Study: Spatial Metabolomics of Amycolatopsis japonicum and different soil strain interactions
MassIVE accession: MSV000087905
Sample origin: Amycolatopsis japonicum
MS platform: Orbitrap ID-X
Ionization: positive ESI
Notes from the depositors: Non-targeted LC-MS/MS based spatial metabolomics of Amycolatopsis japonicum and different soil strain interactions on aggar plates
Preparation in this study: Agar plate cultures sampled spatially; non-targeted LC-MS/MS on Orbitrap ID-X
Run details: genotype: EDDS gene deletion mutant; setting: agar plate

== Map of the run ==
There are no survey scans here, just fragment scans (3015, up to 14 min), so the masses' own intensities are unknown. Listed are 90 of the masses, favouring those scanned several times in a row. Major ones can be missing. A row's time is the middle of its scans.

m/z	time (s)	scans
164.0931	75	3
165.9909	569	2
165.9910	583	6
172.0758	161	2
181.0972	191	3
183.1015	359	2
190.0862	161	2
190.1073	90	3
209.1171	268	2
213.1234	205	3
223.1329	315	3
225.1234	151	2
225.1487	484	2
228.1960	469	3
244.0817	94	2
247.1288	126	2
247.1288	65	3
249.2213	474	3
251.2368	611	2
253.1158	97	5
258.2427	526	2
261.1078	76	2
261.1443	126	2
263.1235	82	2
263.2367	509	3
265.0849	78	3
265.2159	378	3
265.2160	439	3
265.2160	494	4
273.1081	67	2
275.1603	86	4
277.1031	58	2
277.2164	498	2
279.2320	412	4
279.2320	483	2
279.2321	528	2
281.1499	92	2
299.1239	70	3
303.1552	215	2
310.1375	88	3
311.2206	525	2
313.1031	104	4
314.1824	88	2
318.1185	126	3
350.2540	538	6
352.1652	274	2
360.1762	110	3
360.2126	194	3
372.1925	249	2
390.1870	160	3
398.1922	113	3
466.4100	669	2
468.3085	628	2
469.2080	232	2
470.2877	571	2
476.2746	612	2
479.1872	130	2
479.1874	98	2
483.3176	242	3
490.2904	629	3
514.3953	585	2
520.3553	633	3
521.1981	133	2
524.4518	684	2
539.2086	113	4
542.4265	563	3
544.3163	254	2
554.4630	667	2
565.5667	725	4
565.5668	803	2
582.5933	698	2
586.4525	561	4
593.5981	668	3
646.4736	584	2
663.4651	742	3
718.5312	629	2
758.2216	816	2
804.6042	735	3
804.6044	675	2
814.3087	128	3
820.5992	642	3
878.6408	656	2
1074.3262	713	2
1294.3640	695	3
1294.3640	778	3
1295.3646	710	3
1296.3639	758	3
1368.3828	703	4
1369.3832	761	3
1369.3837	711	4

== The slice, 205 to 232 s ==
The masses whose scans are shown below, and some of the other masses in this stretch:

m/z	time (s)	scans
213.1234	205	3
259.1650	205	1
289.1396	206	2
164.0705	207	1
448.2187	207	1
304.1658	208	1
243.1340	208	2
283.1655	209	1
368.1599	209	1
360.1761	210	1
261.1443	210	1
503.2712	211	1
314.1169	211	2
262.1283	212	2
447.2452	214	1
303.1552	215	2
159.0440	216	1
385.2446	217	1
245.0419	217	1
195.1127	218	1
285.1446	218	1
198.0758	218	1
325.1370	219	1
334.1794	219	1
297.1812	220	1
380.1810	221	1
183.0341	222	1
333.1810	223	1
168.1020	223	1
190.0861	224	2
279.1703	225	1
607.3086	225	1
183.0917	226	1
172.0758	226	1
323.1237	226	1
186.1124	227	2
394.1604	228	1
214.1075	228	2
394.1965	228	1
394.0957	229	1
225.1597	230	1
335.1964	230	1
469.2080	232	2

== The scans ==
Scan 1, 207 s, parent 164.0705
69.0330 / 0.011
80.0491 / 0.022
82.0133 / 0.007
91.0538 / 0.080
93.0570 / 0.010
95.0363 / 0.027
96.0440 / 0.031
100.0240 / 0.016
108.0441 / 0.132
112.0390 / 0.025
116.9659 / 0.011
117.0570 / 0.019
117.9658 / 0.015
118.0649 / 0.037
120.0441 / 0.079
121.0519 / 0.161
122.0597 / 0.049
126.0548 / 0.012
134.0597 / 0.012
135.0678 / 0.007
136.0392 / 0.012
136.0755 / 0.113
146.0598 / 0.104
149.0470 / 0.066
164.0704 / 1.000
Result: Ion C9H10NO2+, likely [M+H]+ of C9H9NO2; structure open.
Possible structures for C9H9NO2 [M+H]+ (probability): 3,4-dihydro-2H-quinolizine-1,6-dione, O=C1CCCn2c1cccc2=O (18%); 3-hydroxy-5-methyl-5,6-dihydrocyclopenta[b]pyridin-7-one, CC1CC(=O)c2ncc(O)cc21 (14%); something else (68%)
Peaks: 164.0704: C9H10NO2+ (precursor); 149.0470: C8H7NO2+•; 146.0598: C9H8NO+ (H2O lost); 136.0755: C8H10NO+ (CO lost); 136.0392: C7H6NO2+ (C2H4 lost); 134.0597: C8H8NO+ (CH2O lost); 126.0548: C6H8NO2+ (C3H2 lost); 122.0597: C7H8NO+ (C2H2O lost); 121.0519: C7H7NO+•; 120.0441: C7H6NO+ (C2H4O lost); 118.0649: C8H8N+ (CH2O2 lost); 117.0570: C8H7N+•; 112.0390: C5H6NO2+ (C4H4 lost); 108.0441: C6H6NO+ (C3H4O lost); 96.0440: C5H6NO+ (C4H4O lost); 95.0363: C5H5NO+•; 91.0538: C7H7+ (C2H3NO2 lost); 80.0491: C5H6N+ (C4H4O2 lost); 69.0330: C4H5O+ (C5H5NO lost)

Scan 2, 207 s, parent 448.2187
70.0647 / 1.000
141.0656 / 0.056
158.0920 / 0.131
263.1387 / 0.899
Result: Ion C21H30N5O6+, likely [M+H]+ of C21H29N5O6; structure open. Likely class: Polypeptides.
Possible structures for C21H29N5O6 [M+H]+ (probability): CC(NC(=O)C(N)CC(N)=O)C(=O)N1CCCC1C(=O)NC(Cc1ccccc1)C(=O)O (in silico) (20%); something else (80%)
Peaks: 263.1387: C14H19N2O3+; 158.0920: C6H12N3O2+; 141.0656: C6H9N2O2+; 70.0647: C4H8N+

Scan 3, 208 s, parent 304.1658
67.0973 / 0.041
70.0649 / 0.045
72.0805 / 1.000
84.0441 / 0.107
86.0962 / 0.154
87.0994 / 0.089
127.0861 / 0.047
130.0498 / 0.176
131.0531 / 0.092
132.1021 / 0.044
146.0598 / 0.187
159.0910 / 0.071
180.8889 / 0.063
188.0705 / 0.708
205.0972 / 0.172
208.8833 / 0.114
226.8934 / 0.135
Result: Formula C16H21N3O3, ion [M+H]+. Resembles Val-trp (CC(C)C(N)C(=O)NC(Cc1c[nH]c2ccccc12)C(=O)O) but not peak for peak; possibly an isomer. (Organic acids and derivatives / Carboxylic acids and derivatives).
Peaks: 205.0972: C11H13N2O2+ (C5H9NO lost); 188.0705: C11H10NO2+; 159.0910: C10H11N2+; 146.0598: C9H8NO+; 127.0861: C6H11N2O+; 86.0962: C5H12N+; 84.0441: C4H6NO+; 72.0805: C4H10N+; 70.0649: C4H8N+

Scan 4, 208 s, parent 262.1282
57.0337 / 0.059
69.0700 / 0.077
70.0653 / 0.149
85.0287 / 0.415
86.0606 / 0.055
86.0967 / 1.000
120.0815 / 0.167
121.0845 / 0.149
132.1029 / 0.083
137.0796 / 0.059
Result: Ion C11H20NO6+, likely [M+H]+ of C11H19NO6; structure open. Likely class: Carboxylic acids and derivatives.
Possible structures for C11H19NO6 [M+H]+ (probability): CC(C)CC(NC(=O)CCC(O)C(=O)O)C(=O)O (in silico) (15%); something else (85%)
Peaks: 137.0796: C5H13O4+; 120.0815: C8H10N+; 86.0967: C5H12N+; 86.0606: C4H8NO+; 85.0287: C4H5O2+; 70.0653: C4H8N+; 69.0700: C5H9+; 57.0337: C3H5O+

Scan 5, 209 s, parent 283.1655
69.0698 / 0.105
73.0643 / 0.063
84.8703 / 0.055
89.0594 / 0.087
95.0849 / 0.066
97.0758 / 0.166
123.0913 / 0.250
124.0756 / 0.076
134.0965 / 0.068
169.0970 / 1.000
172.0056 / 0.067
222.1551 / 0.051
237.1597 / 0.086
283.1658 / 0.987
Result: Composition C14H23N2O4+; not identified further. Likely class: Carboxylic acids and derivatives.
Peaks: 283.1658: C14H23N2O4+ (precursor); 237.1597: C13H21N2O2+ (CH2O2 lost); 169.0970: C8H13N2O2+; 134.0965: C9H12N+; 124.0756: C7H10NO+; 123.0913: C7H11N2+; 97.0758: C5H9N2+; 95.0849: C7H11+; 73.0643: C4H9O+; 69.0698: C5H9+

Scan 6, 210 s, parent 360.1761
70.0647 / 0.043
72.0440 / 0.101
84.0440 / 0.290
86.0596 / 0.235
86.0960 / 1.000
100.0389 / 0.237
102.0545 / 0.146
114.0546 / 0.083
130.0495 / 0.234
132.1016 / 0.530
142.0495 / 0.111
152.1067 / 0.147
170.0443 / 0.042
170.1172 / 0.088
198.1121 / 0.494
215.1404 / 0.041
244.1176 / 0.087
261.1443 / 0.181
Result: Ion C15H26N3O7+, likely [M+H]+ of C15H25N3O7; structure open. Likely class: Carboxylic acids and derivatives.
Possible structures for C15H25N3O7 [M+H]+ (probability): CC(=O)NCC(=O)NC(CCC(=O)NC(CC(C)C)C(=O)O)C(=O)O (in silico) (12%); something else (88%)
Peaks: 261.1443: C11H21N2O5+ (C4H5NO2 lost); 244.1176: C11H18NO5+; 198.1121: C10H16NO3+; 170.1172: C9H16NO2+; 170.0443: C7H8NO4+; 152.1067: C9H14NO+; 142.0495: C6H8NO3+; 132.1016: C6H14NO2+; 130.0495: C5H8NO3+; 114.0546: C5H8NO2+; 102.0545: C4H8NO2+; 100.0389: C4H6NO2+; 86.0960: C5H12N+; 86.0596: C4H8NO+; 84.0440: C4H6NO+; 72.0440: C3H6NO+; 70.0647: C4H8N+

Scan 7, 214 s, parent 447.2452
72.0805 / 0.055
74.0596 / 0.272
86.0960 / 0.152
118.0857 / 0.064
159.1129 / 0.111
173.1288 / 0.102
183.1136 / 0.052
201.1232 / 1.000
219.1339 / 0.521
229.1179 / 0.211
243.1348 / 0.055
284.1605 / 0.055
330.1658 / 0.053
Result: Ion C19H35N4O8+, likely [M+H]+ of C19H34N4O8; structure open. Likely class: Polypeptides.
Peaks: 330.1658: C14H24N3O6+; 284.1605: C13H22N3O4+; 229.1179: C10H17N2O4+; 219.1339: C9H19N2O4+; 201.1232: C9H17N2O3+; 173.1288: C8H17N2O2+; 159.1129: C7H15N2O2+; 118.0857: C5H12NO2+; 86.0960: C5H12N+; 74.0596: C3H8NO+; 72.0805: C4H10N+

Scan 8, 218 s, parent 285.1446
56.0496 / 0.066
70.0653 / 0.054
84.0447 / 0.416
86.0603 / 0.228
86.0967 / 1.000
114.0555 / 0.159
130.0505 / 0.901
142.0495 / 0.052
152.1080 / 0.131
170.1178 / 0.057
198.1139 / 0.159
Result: Composition C13H21N2O5+; not identified further. Likely class: Carboxylic acids and derivatives.
Possible structures for C13H22N2O6 [M+H-H2O]+ (probability): CC(=O)NC(CCC(=O)NC(CC(C)C)C(=O)O)C(=O)O (in silico) (16%); something else (84%)
Peaks: 170.1178: C9H16NO2+; 142.0495: C6H8NO3+; 130.0505: C5H8NO3+; 114.0555: C5H8NO2+; 86.0967: C5H12N+; 86.0603: C4H8NO+; 84.0447: C4H6NO+; 70.0653: C4H8N+; 56.0496: C3H6N+

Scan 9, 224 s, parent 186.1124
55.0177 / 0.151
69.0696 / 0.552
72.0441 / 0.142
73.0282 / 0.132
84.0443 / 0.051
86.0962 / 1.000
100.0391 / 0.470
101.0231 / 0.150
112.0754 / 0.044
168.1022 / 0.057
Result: Composition C9H16NO3+; not identified further.
Peaks: 168.1022: C9H14NO2+ (H2O lost); 112.0754: C6H10NO+ (C3H6O2 lost); 101.0231: C4H5O3+ (C5H11N lost); 100.0391: C4H6NO2+ (C5H10O lost); 86.0962: C5H12N+; 84.0443: C4H6NO+; 73.0282: C3H5O2+; 72.0441: C3H6NO+; 69.0696: C5H9+; 55.0177: C3H3O+

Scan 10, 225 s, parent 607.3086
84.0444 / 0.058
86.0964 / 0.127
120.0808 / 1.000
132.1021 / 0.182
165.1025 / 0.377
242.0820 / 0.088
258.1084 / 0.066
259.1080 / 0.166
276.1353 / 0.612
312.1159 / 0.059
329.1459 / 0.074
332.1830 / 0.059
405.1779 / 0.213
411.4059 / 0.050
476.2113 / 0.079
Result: Ion C28H43N6O9+, likely [M+H]+ of C28H42N6O9; structure open. Likely class: Carboxylic acids and derivatives.
Peaks: 476.2113: C22H30N5O7+; 405.1779: C21H27NO7+•; 329.1459: C13H21N4O6+; 276.1353: C16H20O4+•; 259.1080: C14H15N2O3+; 258.1084: C10H16N3O5+; 165.1025: C9H13N2O+; 132.1021: C6H14NO2+; 120.0808: C8H10N+; 86.0964: C5H12N+; 84.0444: C4H6NO+

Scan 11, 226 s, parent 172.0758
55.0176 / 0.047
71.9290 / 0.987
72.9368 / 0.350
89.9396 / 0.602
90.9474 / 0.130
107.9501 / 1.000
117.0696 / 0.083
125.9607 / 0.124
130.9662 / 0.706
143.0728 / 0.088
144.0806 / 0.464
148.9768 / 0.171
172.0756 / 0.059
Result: Composition C11H10NO+; not identified further. Another ion of the same compound would help confirm this. Much of the strong signal is not assigned to this ion.

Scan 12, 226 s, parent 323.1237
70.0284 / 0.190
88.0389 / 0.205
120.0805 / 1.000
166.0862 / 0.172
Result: Ion C15H19N2O6+, likely [M+H]+ of C15H18N2O6; structure open. Likely class: Carboxylic acids and derivatives.
Possible structures for C15H18N2O6 [M+H]+ (probability): CC(=O)NC(CC(=O)O)C(=O)NC(Cc1ccccc1)C(=O)O (in silico) (21%); something else (79%)
Peaks: 166.0862: C9H12NO2+; 120.0805: C8H10N+; 88.0389: C3H6NO2+; 70.0284: C3H4NO+

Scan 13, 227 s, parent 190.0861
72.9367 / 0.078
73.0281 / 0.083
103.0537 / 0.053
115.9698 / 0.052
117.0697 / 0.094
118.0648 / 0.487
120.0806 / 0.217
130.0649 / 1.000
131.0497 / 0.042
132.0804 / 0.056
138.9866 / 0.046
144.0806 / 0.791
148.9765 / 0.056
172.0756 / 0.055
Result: Ion C11H12NO2+, likely [M+H]+ of C11H11NO2; structure open. Likely class: Indoles and derivatives.
Possible structures for C11H11NO2 [M+H]+ (probability): 2-hydroxy-3-(1H-indol-3-yl)propanal, O=CC(O)Cc1c[nH]c2ccccc12 (12%); 2-hydroxy-3-(1H-indol-2-yl)propanal, O=CC(O)Cc1cc2ccccc2[nH]1 (5%); something else (83%)
Peaks: 172.0756: C11H10NO+ (H2O lost); 144.0806: C10H10N+ (CH2O2 lost); 132.0804: C9H10N+ (C2H2O2 lost); 131.0497: C9H7O+ (C2H5NO lost); 130.0649: C9H8N+ (C2H4O2 lost); 120.0806: C8H10N+ (C3H2O2 lost); 118.0648: C8H8N+ (C3H4O2 lost); 117.0697: C9H9+ (C2H3NO2 lost); 103.0537: C8H7+ (C3H5NO2 lost); 73.0281: C3H5O2+

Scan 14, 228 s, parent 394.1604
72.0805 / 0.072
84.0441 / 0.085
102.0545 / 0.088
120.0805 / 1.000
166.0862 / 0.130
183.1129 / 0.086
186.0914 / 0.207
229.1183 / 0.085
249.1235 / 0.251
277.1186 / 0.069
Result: Ion C18H24N3O7+, likely [M+H]+ of C18H23N3O7; structure open.
Peaks: 277.1186: C14H17N2O4+; 249.1235: C13H17N2O3+; 229.1183: C10H17N2O4+; 186.0914: C12H12NO+; 183.1129: C9H15N2O2+; 166.0862: C9H12NO2+; 120.0805: C8H10N+; 102.0545: C4H8NO2+; 84.0441: C4H6NO+; 72.0805: C4H10N+

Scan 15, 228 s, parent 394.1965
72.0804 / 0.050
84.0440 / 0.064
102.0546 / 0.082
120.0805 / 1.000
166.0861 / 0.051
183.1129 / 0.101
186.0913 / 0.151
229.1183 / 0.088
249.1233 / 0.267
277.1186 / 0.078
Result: Ion C19H28N3O6+, likely [M+H]+ of C19H27N3O6; structure open.
Possible structures for C19H27N3O6 [M+H]+ (probability): Phe-Glu-Val, CC(C)C(NC(=O)C(CCC(=O)O)NC(=O)C(N)Cc1ccccc1)C(=O)O (24%); Glu-Phe-Val, CC(C)C(NC(=O)C(Cc1ccccc1)NC(=O)C(N)CCC(=O)O)C(=O)O (8%); something else (68%)
Peaks: 277.1186: C14H17N2O4+; 249.1233: C13H17N2O3+; 229.1183: C10H17N2O4+; 186.0913: C12H12NO+; 183.1129: C9H15N2O2+; 166.0861: C9H12NO2+; 120.0805: C8H10N+; 102.0546: C4H8NO2+; 84.0440: C4H6NO+; 72.0804: C4H10N+

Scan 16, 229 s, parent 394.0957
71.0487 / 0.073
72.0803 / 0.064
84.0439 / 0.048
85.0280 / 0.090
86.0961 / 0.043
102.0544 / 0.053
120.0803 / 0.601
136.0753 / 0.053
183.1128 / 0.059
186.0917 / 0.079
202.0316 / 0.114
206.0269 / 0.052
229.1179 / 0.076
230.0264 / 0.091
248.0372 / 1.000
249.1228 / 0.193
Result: Losses from the precursor: C6H10O4 to 248.0372. Low-mass fragments fit 136.0753 C8H10NO+, 120.0803 C8H10N+, 102.0544 C4H8NO2+, 85.0280 C4H5O2+, 72.0803 C4H10N+, 71.0487 C4H7O+. Commonly read as 120.0803 (phenylalanine immonium), though other structures fit.

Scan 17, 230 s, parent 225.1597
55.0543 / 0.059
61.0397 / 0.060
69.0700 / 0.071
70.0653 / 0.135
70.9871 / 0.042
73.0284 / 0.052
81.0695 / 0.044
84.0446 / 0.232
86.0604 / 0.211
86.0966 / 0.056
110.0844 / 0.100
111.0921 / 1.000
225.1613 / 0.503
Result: Low-mass fragments fit 86.0966 C5H12N+, 86.0604 C4H8NO+, 84.0446 C4H6NO+, 73.0284 C3H5O2+, 70.0653 C4H8N+, 69.0700 C5H9+, 55.0543 C4H7+. Commonly read as 84.0446 (glutamate or glutamine fragment), though other structures fit.

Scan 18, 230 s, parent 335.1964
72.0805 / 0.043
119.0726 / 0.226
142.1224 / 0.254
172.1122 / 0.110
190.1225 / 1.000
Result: Ion C18H27N2O4+, likely [M+H]+ of C18H26N2O4; structure open. Likely class: Carboxylic acids and derivatives.
Possible structures for C18H26N2O4 [M+H]+ (probability): CC(=O)C(C)NC(Cc1ccccc1)C(=O)NC(C(=O)O)C(C)C (in silico) (14%); something else (86%)
Peaks: 190.1225: C12H16NO+; 172.1122: C12H14N+; 142.1224: C8H16NO+; 119.0726: C8H9N+•; 72.0805: C4H10N+

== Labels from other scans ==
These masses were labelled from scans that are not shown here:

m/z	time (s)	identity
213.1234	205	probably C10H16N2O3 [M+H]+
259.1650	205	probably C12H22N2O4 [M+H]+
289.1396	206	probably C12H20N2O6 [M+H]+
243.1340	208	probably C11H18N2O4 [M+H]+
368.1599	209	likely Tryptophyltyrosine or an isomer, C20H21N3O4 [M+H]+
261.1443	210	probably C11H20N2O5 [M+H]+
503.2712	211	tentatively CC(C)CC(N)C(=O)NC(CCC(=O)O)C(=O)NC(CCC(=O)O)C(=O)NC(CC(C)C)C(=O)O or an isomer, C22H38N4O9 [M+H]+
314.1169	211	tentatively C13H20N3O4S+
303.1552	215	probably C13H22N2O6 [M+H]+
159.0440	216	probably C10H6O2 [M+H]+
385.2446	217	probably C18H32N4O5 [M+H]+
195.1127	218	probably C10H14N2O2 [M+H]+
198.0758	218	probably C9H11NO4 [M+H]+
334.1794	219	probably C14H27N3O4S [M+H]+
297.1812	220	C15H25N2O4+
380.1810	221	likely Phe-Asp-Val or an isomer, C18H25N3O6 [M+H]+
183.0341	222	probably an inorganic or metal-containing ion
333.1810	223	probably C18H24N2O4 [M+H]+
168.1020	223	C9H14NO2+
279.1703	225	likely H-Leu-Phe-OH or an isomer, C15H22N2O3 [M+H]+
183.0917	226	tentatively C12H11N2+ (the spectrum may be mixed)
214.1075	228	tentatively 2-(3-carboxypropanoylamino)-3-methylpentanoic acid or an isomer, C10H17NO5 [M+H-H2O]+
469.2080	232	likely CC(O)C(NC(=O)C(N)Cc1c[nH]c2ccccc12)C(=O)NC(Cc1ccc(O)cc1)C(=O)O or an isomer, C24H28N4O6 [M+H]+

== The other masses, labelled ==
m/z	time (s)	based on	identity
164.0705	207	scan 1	probably C9H9NO2 [M+H]+
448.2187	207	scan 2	probably C21H29N5O6 [M+H]+
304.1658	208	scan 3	tentatively Val-trp or an isomer, C16H21N3O3 [M+H]+
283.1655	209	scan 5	C14H23N2O4+
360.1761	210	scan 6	probably C15H25N3O7 [M+H]+
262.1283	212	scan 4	probably C11H19NO6 [M+H]+
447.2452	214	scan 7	probably C19H34N4O8 [M+H]+
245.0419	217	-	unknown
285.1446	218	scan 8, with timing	probably [M+H-H2O]+ of the molecule that gives 303.1552 (C13H22N2O6)
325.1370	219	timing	probably [M+Na]+ of the molecule that gives 303.1552 (C13H22N2O6)
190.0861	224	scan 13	probably C11H11NO2 [M+H]+
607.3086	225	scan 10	probably C28H42N6O9 [M+H]+
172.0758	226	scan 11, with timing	probably [M+H-H2O]+ of the molecule that gives 190.0861 (C11H11NO2)
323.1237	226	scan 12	probably C15H18N2O6 [M+H]+
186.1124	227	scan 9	C9H16NO3+
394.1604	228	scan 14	probably C18H23N3O7 [M+H]+
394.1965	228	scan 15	probably C19H27N3O6 [M+H]+
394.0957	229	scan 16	unknown
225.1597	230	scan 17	unknown
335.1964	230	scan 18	probably C18H26N2O4 [M+H]+

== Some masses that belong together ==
- At 215 s, 3 masses probably come from one molecule, C13H22N2O6: 303.1552 [M+H]+, 325.1370 [M+Na]+ and 285.1446 [M+H-H2O]+.
- At 224 s, 2 masses probably come from one molecule, C11H11NO2: 190.0861 [M+H]+ and 172.0758 [M+H-H2O]+.